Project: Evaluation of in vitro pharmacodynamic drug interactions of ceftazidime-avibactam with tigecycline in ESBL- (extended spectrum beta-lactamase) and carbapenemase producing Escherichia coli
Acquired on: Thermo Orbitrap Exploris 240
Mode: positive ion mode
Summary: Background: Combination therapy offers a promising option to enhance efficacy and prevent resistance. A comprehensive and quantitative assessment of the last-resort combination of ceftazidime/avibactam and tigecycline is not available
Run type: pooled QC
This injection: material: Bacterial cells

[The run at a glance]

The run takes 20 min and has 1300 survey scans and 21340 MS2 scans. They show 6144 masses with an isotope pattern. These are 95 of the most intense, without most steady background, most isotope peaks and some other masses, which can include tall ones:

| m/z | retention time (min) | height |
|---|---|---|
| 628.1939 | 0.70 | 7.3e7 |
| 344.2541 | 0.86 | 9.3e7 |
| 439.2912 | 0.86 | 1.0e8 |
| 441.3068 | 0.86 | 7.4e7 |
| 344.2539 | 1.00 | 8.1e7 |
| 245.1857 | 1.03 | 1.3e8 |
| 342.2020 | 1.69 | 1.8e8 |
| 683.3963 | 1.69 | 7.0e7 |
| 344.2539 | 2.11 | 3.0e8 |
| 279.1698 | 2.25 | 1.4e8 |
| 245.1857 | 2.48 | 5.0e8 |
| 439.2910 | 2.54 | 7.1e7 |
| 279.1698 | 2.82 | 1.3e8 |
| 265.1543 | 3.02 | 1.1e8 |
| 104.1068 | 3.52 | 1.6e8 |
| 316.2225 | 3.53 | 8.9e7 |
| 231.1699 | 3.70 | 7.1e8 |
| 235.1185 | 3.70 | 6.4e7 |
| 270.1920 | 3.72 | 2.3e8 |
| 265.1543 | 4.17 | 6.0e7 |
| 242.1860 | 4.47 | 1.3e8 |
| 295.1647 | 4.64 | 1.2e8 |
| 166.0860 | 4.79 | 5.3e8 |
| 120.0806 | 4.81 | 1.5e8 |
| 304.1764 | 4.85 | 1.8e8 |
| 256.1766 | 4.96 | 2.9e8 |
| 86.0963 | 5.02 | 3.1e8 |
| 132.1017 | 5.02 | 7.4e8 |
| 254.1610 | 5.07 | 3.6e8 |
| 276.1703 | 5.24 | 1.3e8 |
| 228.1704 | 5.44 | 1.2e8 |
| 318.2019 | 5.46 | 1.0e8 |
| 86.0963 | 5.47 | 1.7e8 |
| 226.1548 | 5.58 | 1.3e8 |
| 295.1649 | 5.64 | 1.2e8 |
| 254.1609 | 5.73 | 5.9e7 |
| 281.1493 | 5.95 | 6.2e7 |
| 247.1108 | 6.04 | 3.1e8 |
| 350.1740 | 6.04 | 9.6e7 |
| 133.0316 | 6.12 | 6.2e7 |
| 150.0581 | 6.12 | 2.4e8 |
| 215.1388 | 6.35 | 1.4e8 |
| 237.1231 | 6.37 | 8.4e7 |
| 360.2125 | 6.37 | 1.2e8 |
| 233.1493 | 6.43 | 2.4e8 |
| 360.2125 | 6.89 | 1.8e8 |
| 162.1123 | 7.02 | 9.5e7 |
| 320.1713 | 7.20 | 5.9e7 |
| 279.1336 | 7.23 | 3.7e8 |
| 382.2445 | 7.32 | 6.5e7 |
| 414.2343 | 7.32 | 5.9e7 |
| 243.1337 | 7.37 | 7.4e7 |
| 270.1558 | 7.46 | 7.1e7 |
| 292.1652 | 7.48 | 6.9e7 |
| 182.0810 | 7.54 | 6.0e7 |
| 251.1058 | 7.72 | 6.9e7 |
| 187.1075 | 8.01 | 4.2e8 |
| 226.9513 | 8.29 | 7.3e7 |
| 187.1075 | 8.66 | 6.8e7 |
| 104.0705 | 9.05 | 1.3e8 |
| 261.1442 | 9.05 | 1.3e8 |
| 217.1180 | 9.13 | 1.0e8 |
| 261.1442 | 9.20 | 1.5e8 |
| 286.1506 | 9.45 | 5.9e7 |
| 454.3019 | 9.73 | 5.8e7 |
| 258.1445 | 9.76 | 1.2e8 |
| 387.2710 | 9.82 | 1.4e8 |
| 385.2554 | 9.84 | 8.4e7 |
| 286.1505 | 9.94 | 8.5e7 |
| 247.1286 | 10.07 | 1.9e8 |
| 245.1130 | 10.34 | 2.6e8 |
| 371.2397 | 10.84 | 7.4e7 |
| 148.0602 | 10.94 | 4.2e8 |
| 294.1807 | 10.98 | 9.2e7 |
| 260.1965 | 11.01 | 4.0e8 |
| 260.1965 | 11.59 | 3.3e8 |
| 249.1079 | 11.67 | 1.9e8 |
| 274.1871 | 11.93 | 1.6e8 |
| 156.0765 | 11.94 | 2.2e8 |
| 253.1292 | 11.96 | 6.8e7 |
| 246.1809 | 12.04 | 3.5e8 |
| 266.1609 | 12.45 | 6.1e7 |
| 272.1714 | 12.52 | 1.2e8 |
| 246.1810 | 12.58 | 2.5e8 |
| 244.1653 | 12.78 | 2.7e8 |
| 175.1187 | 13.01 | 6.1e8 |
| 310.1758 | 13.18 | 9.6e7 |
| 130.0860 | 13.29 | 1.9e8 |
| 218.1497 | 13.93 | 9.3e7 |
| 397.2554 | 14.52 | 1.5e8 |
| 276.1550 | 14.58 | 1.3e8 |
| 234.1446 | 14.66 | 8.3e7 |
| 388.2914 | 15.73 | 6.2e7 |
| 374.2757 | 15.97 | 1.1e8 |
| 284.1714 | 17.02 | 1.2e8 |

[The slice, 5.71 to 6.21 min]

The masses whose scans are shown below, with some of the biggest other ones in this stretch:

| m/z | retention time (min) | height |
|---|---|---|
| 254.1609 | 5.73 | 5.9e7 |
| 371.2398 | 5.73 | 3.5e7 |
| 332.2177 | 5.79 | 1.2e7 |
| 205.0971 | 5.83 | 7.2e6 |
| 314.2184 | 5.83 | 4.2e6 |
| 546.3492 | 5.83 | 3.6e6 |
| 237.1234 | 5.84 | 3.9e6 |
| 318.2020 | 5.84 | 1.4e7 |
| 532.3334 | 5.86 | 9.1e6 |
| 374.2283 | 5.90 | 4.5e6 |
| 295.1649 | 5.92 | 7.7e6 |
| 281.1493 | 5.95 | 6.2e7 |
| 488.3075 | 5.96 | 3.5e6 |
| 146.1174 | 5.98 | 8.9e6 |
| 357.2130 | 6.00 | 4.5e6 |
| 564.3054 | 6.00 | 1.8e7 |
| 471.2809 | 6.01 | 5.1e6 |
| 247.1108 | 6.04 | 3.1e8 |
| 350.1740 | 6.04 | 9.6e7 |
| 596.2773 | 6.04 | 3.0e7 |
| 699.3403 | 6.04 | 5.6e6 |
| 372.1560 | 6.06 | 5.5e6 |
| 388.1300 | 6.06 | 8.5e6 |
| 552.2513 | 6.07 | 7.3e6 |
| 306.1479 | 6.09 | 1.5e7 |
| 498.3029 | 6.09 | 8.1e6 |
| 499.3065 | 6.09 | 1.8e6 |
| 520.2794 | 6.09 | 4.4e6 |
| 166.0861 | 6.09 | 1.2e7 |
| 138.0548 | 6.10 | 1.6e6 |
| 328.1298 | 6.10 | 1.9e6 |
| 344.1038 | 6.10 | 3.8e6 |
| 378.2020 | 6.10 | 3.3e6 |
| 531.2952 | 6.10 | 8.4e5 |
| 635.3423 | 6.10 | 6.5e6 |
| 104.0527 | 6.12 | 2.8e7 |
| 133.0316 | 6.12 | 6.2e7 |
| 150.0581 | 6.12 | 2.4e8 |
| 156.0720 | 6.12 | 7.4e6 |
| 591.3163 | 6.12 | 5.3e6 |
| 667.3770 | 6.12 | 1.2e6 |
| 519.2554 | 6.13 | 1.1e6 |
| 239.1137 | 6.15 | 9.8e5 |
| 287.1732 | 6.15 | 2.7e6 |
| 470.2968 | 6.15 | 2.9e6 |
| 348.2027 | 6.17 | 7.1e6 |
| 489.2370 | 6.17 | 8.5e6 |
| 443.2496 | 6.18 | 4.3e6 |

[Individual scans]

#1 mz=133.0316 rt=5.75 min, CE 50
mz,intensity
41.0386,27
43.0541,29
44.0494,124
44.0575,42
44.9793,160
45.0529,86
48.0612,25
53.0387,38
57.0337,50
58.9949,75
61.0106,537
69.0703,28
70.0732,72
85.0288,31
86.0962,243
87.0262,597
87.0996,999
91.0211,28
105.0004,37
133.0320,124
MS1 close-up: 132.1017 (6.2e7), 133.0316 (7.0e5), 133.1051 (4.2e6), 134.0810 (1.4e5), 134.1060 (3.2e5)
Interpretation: Mass differences fit CH2O2 to 87.0262. Low-mass fragments fit 57.0337 C3H5O+. The spectrum may be mixed.

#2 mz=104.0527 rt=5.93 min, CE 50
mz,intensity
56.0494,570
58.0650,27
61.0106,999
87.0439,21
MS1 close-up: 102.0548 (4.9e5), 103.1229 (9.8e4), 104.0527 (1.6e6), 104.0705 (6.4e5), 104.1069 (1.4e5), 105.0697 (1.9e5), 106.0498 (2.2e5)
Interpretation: Ion formula C4H10NS+; adduct and structure open. May be an in-source fragment. (p = 1.00).
Peaks: m/z 61.0106 C2H5S+ loss of C2H5N; m/z 56.0494 C3H6N+ loss of CH4S

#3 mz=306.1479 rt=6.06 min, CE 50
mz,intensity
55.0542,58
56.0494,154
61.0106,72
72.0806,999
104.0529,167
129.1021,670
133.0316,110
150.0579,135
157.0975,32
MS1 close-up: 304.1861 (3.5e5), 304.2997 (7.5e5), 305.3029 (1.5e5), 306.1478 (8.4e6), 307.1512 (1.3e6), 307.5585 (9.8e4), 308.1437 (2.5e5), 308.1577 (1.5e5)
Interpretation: C12H24N3O4S+; most likely C12H23N3O4S as [M+H]+. No structure assigned. (p = 0.99). Class: Carboxylic acids and derivatives.
Structure candidates for C12H23N3O4S [M+H]+, most likely first: 23% Val-Gly-Met, CSCCC(NC(=O)CNC(=O)C(N)C(C)C)C(=O)O; 10% Gly-Val-Met, CSCCC(NC(=O)C(NC(=O)CN)C(C)C)C(=O)O; 67% not listed
Peaks: m/z 150.0579 C5H12NO2S+; m/z 133.0316 C5H9O2S+; m/z 129.1021 C6H13N2O+; m/z 104.0529 C4H10NS+; m/z 72.0806 C4H10N+; m/z 61.0106 C2H5S+; m/z 56.0494 C3H6N+; m/z 55.0542 C4H7+

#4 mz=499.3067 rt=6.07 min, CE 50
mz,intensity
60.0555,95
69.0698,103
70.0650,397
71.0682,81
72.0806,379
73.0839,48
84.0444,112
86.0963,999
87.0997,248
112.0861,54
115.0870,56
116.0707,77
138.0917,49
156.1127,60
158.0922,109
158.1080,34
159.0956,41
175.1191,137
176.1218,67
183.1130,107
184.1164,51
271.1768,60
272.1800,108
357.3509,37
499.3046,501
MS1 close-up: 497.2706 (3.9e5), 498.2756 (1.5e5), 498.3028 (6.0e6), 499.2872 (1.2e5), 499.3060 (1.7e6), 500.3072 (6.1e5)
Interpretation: C22H40N7O6+; most likely C22H39N7O6 as [M+H]+. No structure assigned. (p = 0.88) Class: Polypeptides. The selected precursor is its M+1 isotope peak.

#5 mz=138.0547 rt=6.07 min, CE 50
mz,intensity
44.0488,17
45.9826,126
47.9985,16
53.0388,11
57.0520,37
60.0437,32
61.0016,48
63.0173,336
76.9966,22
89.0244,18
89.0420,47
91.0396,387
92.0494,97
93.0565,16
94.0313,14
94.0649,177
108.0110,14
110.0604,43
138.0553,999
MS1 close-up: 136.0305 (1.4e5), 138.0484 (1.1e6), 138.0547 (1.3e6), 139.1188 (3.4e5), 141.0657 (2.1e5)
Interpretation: Ion formula C7H8NO2+; adduct and structure open.

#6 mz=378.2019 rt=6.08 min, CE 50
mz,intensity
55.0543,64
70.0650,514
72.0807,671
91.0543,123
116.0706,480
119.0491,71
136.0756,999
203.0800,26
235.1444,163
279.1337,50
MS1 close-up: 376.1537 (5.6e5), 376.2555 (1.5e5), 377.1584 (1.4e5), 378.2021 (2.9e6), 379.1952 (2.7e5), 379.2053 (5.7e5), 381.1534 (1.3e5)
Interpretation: [M+H]+ of C19H27N3O5; a weak lead is Val-Tyr-Pro, CC(C)C(N)C(=O)NC(Cc1ccc(O)cc1)C(=O)N1CCCC1C(=O)O or something close to it. (p = 0.52). Class: Carboxylic acids and derivatives.
Peaks: m/z 279.1337 C14H19N2O4+ loss of C5H9NO; m/z 235.1444 C13H19N2O2+; m/z 136.0756 C8H10NO+; m/z 119.0491 C8H7O+; m/z 116.0706 C5H10NO2+; m/z 91.0543 C7H7+; m/z 72.0807 C4H10N+; m/z 70.0650 C4H8N+; m/z 55.0543 C4H7+

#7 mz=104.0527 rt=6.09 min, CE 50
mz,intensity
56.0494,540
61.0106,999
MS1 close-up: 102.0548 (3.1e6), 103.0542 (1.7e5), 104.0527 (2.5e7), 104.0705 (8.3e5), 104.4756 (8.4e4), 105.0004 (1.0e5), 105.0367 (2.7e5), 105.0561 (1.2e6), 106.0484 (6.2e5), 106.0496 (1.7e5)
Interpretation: Ion formula C4H10NS+; adduct and structure open. May be an in-source fragment. (p = 1.00).
Peaks: m/z 61.0106 C2H5S+ loss of C2H5N; m/z 56.0494 C3H6N+ loss of CH4S

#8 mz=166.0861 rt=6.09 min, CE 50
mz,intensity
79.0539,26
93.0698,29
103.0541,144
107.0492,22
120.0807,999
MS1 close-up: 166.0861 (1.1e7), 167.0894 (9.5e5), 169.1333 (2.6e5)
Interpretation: Phenylalanine, C9H11NO2, [M+H]+, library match (level 2). SMILES NC(Cc1ccccc1)C(=O)O. Compound class: Organic acids and derivatives / Carboxylic acids and derivatives.
Peaks: m/z 120.0807 C8H10N+ loss of CH2O2; m/z 107.0492 C7H7O+ loss of C2H5NO; m/z 103.0541 C8H7+ loss of CH5NO2; m/z 93.0698 C7H9+ loss of C2H3NO2; m/z 79.0539 C6H7+ loss of C3H5NO2

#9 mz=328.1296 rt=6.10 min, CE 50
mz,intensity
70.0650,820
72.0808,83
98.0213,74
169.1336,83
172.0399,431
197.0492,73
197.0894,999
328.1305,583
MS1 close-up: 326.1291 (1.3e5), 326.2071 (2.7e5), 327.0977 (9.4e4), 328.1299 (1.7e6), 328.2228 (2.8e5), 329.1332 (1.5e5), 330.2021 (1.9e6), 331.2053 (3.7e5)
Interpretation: Elutes with scan 3, and together they fit one molecule, C12H23N3O4S, as [M+H]+ there and [M+Na]+ here. The ion is then C12H23N3NaO4S+.
Structure candidates for C12H23N3O4S [M+Na]+, most likely first: 14% Gly-Val-Met, CSCCC(NC(=O)C(NC(=O)CN)C(C)C)C(=O)O; 3% Val-Gly-Met, CSCCC(NC(=O)CNC(=O)C(N)C(C)C)C(=O)O; 83% not listed
Peaks: m/z 328.1305 precursor; m/z 197.0894 C7H14N2NaO3+; m/z 169.1336 C9H17N2O+; m/z 98.0213 C2H5NNaO2+; m/z 72.0808 C4H10N+; m/z 70.0650 C4H8N+

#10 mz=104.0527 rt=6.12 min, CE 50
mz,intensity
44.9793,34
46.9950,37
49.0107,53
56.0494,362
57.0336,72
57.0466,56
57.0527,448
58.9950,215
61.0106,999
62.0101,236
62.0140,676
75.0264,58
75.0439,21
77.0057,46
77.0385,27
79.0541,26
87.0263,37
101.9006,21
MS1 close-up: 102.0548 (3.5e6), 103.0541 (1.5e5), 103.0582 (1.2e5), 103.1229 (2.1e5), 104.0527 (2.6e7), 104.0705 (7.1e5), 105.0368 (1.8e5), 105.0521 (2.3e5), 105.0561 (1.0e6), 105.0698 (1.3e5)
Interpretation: Ion formula C4H10NS+; adduct and structure open. May be an in-source fragment. (p = 1.00).
Peaks: m/z 75.0264 C3H7S+ loss of CH3N; m/z 61.0106 C2H5S+ loss of C2H5N; m/z 58.9950 C2H3S+ loss of C2H7N; m/z 56.0494 C3H6N+ loss of CH4S; m/z 49.0107 CH5S+ loss of C3H5N

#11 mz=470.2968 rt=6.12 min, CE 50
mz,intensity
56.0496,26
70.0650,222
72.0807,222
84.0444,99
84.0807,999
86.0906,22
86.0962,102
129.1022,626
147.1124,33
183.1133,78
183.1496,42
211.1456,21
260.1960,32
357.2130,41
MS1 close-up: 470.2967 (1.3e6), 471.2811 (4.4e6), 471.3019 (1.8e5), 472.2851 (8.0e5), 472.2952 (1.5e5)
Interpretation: C22H40N5O6+; most likely C22H39N5O6 as [M+H]+. No structure assigned. (p = 0.96).
Peaks: m/z 357.2130 C16H29N4O5+; m/z 183.1496 C10H19N2O+; m/z 183.1133 C9H15N2O2+; m/z 129.1022 C6H13N2O+; m/z 86.0962 C5H12N+; m/z 84.0807 C5H10N+; m/z 84.0444 C4H6NO+; m/z 72.0807 C4H10N+; m/z 70.0650 C4H8N+

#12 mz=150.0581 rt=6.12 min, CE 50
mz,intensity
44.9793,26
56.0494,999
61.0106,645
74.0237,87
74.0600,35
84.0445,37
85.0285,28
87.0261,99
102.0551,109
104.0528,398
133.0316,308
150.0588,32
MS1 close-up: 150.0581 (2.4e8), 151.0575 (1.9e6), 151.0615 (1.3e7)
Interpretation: Putatively Methionine (C5H11NO2S, [M+H]+): NC(CCSC)C(=O)O. Compound class: Carboxylic acids and derivatives.
Peaks: m/z 150.0588 precursor; m/z 133.0316 C5H9O2S+ loss of NH3; m/z 104.0528 C4H10NS+ loss of CH2O2; m/z 102.0551 C4H8NO2+ loss of CH4S; m/z 87.0261 C4H7S+ loss of CH5NO2; m/z 85.0285 C4H5O2+; m/z 84.0445 C4H6NO+; m/z 74.0600 C3H8NO+ loss of C2H4OS; m/z 74.0237 C2H4NO2+ loss of C3H8S; m/z 61.0106 C2H5S+ loss of C3H7NO2; m/z 56.0494 C3H6N+ loss of C2H6O2S

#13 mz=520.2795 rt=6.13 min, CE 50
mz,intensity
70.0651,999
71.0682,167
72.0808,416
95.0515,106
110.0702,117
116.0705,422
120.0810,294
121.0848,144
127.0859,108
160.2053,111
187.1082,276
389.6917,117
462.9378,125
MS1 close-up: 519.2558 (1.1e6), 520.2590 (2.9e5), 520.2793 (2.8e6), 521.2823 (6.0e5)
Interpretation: Low-mass fragments fit 120.0810 C8H10N+, 116.0705 C5H10NO2+, 72.0808 C4H10N+, 70.0651 C4H8N+. Ranked ion formulas (unconfirmed): C30H38N3O5+, score 0.11.

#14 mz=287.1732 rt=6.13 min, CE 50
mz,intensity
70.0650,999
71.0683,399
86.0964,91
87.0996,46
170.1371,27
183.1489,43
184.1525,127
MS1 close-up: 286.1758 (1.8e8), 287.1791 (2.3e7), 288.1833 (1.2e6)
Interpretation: Low-mass fragments fit 86.0964 C5H12N+, 70.0650 C4H8N+. The spectrum may be mixed.

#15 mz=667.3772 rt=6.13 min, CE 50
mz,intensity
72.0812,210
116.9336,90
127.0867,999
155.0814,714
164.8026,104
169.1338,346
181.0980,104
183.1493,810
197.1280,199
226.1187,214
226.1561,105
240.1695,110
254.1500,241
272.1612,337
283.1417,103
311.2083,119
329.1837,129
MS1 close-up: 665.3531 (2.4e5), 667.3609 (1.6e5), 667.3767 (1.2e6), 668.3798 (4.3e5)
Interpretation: Ion formula C30H51N8O9+; adduct and structure open. (p = 0.94). Class: Polypeptides.
Peaks: m/z 329.1837 C15H21N8O+; m/z 311.2083 C15H27N4O3+; m/z 283.1417 C13H15N8+; m/z 254.1500 C12H20N3O3+; m/z 226.1187 C10H16N3O3+; m/z 197.1280 C10H17N2O2+; m/z 183.1493 C10H19N2O+; m/z 181.0980 C9H13N2O2+; m/z 169.1338 C9H17N2O+; m/z 155.0814 C7H11N2O2+; m/z 127.0867 C6H11N2O+; m/z 72.0812 C4H10N+

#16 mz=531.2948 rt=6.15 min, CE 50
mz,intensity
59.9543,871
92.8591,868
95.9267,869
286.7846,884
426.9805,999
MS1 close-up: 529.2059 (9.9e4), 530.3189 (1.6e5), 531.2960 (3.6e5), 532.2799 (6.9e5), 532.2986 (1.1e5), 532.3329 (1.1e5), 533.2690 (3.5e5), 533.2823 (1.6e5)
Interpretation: Ion formula probably C30H43O8+. Some main peaks are unassigned, so the spectrum may be mixed.

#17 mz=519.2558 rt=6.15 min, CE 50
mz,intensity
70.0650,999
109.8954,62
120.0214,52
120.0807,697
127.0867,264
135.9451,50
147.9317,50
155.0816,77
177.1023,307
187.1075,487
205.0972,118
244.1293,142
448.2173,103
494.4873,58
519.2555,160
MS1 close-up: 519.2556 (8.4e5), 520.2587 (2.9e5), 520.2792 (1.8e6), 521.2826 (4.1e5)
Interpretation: C24H35N6O7+; most likely C24H34N6O7 as [M+H]+. No structure assigned. (p = 0.98). Class: Polypeptides.
Peaks: m/z 519.2555 precursor; m/z 244.1293 C10H18N3O4+; m/z 205.0972 C11H13N2O2+; m/z 187.1075 C8H15N2O3+; m/z 177.1023 C10H13N2O+; m/z 155.0816 C7H11N2O2+; m/z 127.0867 C6H11N2O+; m/z 120.0807 C8H10N+; m/z 70.0650 C4H8N+

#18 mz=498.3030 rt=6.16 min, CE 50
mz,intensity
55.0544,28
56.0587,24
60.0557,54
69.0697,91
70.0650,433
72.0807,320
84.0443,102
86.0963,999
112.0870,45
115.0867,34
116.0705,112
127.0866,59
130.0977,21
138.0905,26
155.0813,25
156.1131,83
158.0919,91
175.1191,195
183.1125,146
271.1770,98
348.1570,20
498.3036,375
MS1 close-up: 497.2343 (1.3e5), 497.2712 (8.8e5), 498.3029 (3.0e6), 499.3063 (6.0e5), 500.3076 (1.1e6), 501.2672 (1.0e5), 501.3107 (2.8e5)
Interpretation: Ion formula C22H40N7O6+; adduct and structure open. (p = 0.97). Class: Polypeptides.
Peaks: m/z 498.3036 precursor; m/z 271.1770 C12H23N4O3+; m/z 183.1125 C9H15N2O2+; m/z 175.1191 C6H15N4O2+; m/z 158.0919 C6H12N3O2+; m/z 156.1131 C7H14N3O+; m/z 127.0866 C6H11N2O+; m/z 116.0705 C5H10NO2+; m/z 112.0870 C5H10N3+; m/z 86.0963 C5H12N+; m/z 84.0443 C4H6NO+; m/z 72.0807 C4H10N+; m/z 70.0650 C4H8N+; m/z 69.0697 C5H9+

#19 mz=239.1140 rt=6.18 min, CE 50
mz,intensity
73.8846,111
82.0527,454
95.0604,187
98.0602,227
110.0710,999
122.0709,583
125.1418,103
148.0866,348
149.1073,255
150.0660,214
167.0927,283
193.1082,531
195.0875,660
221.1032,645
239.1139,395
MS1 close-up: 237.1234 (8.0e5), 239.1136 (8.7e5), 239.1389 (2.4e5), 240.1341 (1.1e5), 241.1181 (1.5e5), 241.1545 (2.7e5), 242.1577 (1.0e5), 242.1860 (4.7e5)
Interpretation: C10H15N4O3+; most likely C10H14N4O3 as [M+H]+. No structure assigned. (p = 0.83). Class: Carboxylic acids and derivatives.
Structure candidates, most likely first: 13% CC(O)C1NC(=O)C(Cc2cnc[nH]2)NC1=O as [M+H]+ (in silico); 10% Thr-His, CC(O)C(N)C(=O)NC(Cc1cnc[nH]1)C(=O)O as [M+H-H2O]+; 77% not listed
Peaks: m/z 239.1139 precursor; m/z 221.1032 C10H13N4O2+ loss of H2O; m/z 195.0875 C8H11N4O2+ loss of C2H4O; m/z 193.1082 C9H13N4O+ loss of CH2O2; m/z 167.0927 C7H11N4O+ loss of C3H4O2; m/z 150.0660 C7H8N3O+ loss of C3H7NO2; m/z 149.1073 C9H13N2+ loss of CH2N2O3; m/z 148.0866 C8H10N3+ loss of C2H5NO3; m/z 122.0709 C6H8N3+; m/z 110.0710 C5H8N3+; m/z 98.0602 C5H8NO+; m/z 95.0604 C5H7N2+

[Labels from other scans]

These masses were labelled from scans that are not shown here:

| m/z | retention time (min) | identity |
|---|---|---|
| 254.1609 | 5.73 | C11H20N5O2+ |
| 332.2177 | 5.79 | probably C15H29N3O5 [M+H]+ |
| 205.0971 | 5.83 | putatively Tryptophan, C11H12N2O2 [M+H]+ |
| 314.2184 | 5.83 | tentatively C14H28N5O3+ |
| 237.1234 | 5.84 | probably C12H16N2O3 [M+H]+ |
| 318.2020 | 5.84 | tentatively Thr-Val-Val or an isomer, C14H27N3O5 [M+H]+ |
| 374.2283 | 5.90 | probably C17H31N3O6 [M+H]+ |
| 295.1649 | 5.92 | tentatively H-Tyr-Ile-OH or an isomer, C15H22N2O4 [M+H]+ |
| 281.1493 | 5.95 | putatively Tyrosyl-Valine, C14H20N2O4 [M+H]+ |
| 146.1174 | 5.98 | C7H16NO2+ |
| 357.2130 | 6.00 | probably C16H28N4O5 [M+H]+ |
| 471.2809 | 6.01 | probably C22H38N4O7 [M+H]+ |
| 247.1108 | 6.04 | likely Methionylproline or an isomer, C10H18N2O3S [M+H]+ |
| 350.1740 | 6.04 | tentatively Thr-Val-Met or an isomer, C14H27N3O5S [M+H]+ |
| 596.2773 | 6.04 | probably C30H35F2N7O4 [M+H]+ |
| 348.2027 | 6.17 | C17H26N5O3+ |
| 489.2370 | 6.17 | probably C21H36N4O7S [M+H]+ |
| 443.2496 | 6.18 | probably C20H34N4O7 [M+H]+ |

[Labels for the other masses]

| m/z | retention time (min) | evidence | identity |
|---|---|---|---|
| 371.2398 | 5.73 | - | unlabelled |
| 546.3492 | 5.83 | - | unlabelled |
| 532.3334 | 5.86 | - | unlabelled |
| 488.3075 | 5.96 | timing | probably [M+NH4]+ of the molecule that gives 471.2809 (C22H38N4O7) |
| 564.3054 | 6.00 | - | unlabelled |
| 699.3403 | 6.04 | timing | probably [2M+H]+ of the molecule that gives 350.1740 (tentatively Thr-Val-Met or an isomer) |
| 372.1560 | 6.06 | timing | probably [M+Na]+ of the molecule that gives 350.1740 (tentatively Thr-Val-Met or an isomer) |
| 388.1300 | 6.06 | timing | probably [M+K]+ of the molecule that gives 350.1740 (tentatively Thr-Val-Met or an isomer) |
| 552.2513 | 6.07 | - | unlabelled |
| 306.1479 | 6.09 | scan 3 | probably C12H23N3O4S [M+H]+ |
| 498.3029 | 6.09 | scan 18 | C22H40N7O6+ |
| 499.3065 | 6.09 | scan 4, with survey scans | probably an isotope peak of 498.3029 |
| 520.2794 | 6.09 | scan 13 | unlabelled |
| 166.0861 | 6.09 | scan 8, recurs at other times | putatively Phenylalanine, C9H11NO2 [M+H]+ (perhaps background, or a peak's tail) |
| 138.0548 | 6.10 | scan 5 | probably C7H8NO2+ |
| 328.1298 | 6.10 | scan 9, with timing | probably [M+Na]+ of the molecule that gives 306.1479 (C12H23N3O4S) |
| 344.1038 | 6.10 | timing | probably [M+K]+ of the molecule that gives 306.1479 (C12H23N3O4S) |
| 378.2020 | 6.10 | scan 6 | tentatively Val-Tyr-Pro or an isomer, C19H27N3O5 [M+H]+ |
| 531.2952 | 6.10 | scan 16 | tentatively C30H43O8+ (the spectrum may be mixed) |
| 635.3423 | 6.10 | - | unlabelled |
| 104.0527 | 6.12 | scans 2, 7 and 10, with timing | C4H10NS+, probably an in-source fragment of the molecule that gives 150.0581 (putatively Methionine) |
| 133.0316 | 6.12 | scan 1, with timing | probably [M+H-NH3]+ of the molecule that gives 150.0581 (putatively Methionine) |
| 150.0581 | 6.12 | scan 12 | putatively Methionine, C5H11NO2S [M+H]+ |
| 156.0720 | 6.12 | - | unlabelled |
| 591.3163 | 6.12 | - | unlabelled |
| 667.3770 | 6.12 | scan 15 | C30H51N8O9+ |
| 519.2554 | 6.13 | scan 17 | probably C24H34N6O7 [M+H]+ |
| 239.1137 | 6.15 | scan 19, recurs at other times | probably C10H14N4O3 [M+H]+ (perhaps background, or a peak's tail) |
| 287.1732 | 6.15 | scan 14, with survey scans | probably an isotope peak of 286.1758 |
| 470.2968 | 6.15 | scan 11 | probably C22H39N5O6 [M+H]+ |

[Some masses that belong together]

- At 6.01 min, 2 masses probably come from one molecule, C22H38N4O7: 471.2809 [M+H]+ and 488.3075 [M+NH4]+.
- At 6.04 min, 4 masses probably come from one molecule, tentatively Thr-Val-Met or an isomer (C14H27N3O5S): 350.1740 [M+H]+, 372.1560 [M+Na]+, 388.1300 [M+K]+ and 699.3403 [2M+H]+.
- At 6.09 min, 3 masses probably come from one molecule, C12H23N3O4S: 306.1479 [M+H]+, 328.1298 [M+Na]+ and 344.1038 [M+K]+.
- At 6.12 min, 3 masses probably come from one molecule, putatively Methionine (C5H11NO2S): 150.0581 [M+H]+, 133.0316 [M+H-NH3]+ and 104.0527 fragment.